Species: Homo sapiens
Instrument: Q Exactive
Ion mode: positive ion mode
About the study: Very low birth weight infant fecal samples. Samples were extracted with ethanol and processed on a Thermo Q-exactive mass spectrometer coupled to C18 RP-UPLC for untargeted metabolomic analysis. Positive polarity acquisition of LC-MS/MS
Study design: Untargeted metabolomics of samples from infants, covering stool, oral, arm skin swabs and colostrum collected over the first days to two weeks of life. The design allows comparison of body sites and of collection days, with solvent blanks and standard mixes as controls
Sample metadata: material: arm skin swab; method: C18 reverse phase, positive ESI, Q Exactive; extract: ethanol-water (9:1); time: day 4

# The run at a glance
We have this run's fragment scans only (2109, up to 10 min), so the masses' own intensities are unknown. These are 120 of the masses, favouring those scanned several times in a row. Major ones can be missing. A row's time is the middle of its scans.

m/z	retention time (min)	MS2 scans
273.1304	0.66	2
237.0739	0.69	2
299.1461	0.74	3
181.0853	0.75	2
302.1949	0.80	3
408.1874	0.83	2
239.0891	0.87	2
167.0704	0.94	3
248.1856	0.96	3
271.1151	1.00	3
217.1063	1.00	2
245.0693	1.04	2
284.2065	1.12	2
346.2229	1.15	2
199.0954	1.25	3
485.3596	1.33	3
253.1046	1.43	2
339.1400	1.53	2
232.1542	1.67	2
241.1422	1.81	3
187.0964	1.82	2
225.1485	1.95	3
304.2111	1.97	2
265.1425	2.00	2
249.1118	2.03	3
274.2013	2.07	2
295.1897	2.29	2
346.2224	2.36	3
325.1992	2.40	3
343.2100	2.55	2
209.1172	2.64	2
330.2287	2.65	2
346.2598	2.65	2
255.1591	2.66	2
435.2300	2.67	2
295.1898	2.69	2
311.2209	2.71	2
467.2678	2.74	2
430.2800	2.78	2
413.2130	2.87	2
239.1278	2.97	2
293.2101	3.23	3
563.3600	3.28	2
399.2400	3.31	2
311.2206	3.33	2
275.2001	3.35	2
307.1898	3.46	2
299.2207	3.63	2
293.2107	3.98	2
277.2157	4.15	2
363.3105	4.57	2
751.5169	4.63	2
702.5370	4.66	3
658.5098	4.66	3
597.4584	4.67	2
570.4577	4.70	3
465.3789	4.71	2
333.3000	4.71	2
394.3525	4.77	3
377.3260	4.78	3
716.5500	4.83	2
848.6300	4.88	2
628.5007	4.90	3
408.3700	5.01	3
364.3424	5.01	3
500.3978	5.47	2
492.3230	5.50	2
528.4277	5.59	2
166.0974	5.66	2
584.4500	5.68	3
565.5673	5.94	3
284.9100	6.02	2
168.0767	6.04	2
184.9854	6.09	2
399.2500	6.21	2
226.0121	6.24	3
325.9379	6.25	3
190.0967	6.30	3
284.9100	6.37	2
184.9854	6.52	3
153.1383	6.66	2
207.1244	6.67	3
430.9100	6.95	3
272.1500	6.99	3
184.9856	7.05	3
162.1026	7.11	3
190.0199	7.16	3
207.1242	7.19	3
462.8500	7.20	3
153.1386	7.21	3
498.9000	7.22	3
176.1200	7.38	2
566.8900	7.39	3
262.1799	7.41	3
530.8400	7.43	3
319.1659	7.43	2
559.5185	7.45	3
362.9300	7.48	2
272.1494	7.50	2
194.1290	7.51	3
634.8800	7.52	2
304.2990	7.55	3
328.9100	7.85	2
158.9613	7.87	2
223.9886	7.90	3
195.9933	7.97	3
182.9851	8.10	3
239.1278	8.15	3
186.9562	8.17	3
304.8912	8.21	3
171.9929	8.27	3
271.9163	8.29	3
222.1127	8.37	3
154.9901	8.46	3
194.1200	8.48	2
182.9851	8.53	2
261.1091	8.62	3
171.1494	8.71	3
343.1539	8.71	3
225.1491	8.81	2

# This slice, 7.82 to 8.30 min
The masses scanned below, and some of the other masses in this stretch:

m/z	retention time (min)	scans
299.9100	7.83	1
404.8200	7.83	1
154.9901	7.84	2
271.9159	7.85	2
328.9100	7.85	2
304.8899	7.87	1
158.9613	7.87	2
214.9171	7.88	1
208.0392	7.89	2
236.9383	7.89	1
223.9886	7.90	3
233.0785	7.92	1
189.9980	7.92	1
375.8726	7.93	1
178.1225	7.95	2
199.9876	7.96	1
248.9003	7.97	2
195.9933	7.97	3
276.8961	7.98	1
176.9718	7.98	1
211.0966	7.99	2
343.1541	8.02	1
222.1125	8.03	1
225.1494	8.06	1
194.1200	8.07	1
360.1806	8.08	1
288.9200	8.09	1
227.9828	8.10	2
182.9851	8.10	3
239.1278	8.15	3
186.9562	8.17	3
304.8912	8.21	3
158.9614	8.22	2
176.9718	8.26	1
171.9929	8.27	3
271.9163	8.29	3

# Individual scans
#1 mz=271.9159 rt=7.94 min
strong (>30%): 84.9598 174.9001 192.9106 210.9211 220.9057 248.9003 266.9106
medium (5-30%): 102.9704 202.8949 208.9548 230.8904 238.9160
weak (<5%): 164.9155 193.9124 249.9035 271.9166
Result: Likely inorganic or metal-containing ion.

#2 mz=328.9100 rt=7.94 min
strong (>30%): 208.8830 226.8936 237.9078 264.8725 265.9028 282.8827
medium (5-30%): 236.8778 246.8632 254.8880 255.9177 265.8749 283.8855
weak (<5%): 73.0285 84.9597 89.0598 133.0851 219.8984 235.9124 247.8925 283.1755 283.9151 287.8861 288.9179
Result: Likely inorganic or metal-containing ion.

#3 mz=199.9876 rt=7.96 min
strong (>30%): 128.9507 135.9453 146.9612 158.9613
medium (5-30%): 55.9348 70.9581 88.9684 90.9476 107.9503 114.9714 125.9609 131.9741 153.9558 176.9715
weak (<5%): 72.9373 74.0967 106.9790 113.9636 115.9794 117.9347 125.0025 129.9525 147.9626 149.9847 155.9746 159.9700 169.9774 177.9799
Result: Likely inorganic or metal-containing ion.

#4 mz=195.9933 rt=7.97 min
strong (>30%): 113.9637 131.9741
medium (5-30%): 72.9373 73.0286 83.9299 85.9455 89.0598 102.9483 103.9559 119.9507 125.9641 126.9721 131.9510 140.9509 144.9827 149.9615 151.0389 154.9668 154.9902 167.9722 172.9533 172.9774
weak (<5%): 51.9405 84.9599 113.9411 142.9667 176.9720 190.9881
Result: Likely inorganic or metal-containing ion.

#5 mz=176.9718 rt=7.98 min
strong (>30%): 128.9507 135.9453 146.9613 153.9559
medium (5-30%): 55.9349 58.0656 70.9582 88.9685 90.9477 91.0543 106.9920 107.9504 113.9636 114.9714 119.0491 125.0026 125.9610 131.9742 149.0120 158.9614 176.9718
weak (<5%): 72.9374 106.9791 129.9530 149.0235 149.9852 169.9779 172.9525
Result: Likely inorganic or metal-containing ion.

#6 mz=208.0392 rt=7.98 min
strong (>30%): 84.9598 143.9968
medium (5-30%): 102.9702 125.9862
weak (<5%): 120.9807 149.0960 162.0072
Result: Reads as calcium adduct ion (CaC7H10N3O2+).

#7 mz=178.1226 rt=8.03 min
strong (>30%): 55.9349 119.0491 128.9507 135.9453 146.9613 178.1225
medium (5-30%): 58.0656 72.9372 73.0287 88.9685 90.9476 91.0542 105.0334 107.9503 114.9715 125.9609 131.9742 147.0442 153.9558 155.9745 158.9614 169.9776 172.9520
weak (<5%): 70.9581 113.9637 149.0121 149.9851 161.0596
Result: Ion formula C11H16NO+; adduct and structure open. This scan alone may not settle the call. Some main peaks are unassigned, so the spectrum may be mixed.

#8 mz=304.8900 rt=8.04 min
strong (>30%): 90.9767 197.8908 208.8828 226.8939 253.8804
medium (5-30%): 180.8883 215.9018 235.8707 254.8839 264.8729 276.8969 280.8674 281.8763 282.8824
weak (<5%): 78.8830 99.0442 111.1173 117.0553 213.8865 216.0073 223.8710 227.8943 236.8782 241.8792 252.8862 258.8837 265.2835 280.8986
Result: Likely inorganic or metal-containing ion.

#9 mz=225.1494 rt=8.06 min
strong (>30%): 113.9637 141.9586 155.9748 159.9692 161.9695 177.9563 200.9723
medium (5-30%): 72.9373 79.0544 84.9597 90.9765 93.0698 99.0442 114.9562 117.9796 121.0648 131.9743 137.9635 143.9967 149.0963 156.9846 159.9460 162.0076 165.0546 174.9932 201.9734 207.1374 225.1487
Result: Ion formula C13H21O3+; adduct and structure open. This scan alone may not settle the call. Some main peaks are unassigned, so the spectrum may be mixed.

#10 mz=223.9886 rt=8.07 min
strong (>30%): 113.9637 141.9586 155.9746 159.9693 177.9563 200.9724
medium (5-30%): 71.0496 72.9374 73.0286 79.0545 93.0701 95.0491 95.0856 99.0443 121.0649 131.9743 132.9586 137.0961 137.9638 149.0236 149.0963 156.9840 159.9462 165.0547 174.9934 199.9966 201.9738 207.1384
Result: Likely inorganic or metal-containing ion.

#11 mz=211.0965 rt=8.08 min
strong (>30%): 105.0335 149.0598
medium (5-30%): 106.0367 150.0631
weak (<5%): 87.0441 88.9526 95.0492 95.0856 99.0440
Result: Tentatively 2-(2-Hydroxyethoxy)ethyl benzoate, O=C(OCCOCCO)c1ccccc1 or a related isomer (C11H14O4, [M+H]+).
Possible structures for C11H14O4 [M+H]+ (probability):
0.45 2-(2-Hydroxyethoxy)ethyl benzoate, O=C(OCCOCCO)c1ccccc1
0.55 something else
Annotated peaks:
149.0598 = C9H9O2+
105.0335 = C7H5O+
99.0440 = C5H7O2+

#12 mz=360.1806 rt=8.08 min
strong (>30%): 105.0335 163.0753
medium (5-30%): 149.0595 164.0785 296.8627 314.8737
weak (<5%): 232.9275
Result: Tentatively Di(propylene glycol) dibenzoate, CC(COCC(C)OC(=O)c1ccccc1)OC(=O)c1ccccc1 (C20H22O5, [M+NH4]+). Class: Benzene and substituted derivatives.
Possible structures for C20H22O5 [M+NH4]+ (probability):
0.61 Di(propylene glycol) dibenzoate, CC(COCC(C)OC(=O)c1ccccc1)OC(=O)c1ccccc1
0.14 2-(2-benzoyloxypropoxy)propyl benzoate, CC(COC(=O)c1ccccc1)OCC(C)OC(=O)c1ccccc1
0.06 2-(1-benzoyloxypropan-2-yloxy)propyl benzoate, CC(COC(=O)c1ccccc1)OC(C)COC(=O)c1ccccc1
0.04 3-(3-benzoyloxypropoxy)propyl benzoate, O=C(OCCCOCCCOC(=O)c1ccccc1)c1ccccc1
0.15 something else
Annotated peaks:
163.0753 = C10H11O2+
149.0595 = C9H9O2+
105.0335 = C7H5O+

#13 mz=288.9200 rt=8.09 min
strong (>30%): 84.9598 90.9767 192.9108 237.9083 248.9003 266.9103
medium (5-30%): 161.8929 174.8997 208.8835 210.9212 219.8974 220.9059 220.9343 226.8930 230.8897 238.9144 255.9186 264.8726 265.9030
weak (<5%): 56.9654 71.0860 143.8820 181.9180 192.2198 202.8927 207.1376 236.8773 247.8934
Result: Likely inorganic or metal-containing ion.

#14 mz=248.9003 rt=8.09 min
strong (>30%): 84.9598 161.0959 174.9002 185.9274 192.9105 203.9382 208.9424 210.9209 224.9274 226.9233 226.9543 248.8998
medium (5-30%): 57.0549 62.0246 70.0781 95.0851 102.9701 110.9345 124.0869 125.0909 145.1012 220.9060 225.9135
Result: Likely inorganic or metal-containing ion.

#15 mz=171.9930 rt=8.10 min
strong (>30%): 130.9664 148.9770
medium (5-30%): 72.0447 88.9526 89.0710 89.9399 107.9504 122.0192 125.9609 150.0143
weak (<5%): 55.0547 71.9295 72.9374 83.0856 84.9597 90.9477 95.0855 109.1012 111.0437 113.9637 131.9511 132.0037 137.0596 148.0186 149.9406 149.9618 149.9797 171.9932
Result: Likely inorganic or metal-containing ion.

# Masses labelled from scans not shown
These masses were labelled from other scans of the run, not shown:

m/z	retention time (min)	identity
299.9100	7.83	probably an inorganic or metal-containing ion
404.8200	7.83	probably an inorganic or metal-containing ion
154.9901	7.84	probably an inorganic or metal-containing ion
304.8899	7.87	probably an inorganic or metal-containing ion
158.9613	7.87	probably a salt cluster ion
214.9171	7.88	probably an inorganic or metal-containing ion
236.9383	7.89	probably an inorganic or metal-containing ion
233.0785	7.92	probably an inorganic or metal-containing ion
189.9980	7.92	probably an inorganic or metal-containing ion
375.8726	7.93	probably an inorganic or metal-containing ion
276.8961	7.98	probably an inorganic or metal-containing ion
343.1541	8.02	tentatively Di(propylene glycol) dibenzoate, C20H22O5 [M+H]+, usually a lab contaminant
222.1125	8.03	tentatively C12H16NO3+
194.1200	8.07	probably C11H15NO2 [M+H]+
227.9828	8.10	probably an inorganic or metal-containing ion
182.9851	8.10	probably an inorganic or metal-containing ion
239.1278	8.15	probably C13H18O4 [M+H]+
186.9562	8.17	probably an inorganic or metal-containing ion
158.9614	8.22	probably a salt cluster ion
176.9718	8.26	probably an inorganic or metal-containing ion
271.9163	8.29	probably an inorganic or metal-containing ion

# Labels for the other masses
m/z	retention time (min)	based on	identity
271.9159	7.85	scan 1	probably an inorganic or metal-containing ion
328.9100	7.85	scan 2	probably an inorganic or metal-containing ion
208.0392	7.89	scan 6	probably a calcium adduct ion
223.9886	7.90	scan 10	probably an inorganic or metal-containing ion
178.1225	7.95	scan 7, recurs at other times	probably C11H16NO+ (the spectrum may be mixed) (perhaps background, or a peak's tail)
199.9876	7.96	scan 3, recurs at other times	probably an inorganic or metal-containing ion (perhaps background, or a peak's tail)
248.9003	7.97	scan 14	probably an inorganic or metal-containing ion
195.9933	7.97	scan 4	probably an inorganic or metal-containing ion
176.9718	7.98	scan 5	probably an inorganic or metal-containing ion
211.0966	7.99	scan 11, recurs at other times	tentatively 2-(2-Hydroxyethoxy)ethyl benzoate or an isomer, C11H14O4 [M+H]+, usually a lab contaminant (perhaps background, or a peak's tail)
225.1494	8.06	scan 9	probably C13H21O3+ (the spectrum may be mixed)
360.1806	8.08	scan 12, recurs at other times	tentatively Di(propylene glycol) dibenzoate, C20H22O5 [M+NH4]+, usually a lab contaminant (perhaps background, or a peak's tail)
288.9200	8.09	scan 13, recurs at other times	probably an inorganic or metal-containing ion (perhaps background, or a peak's tail)
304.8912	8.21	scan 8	probably an inorganic or metal-containing ion
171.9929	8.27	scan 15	probably an inorganic or metal-containing ion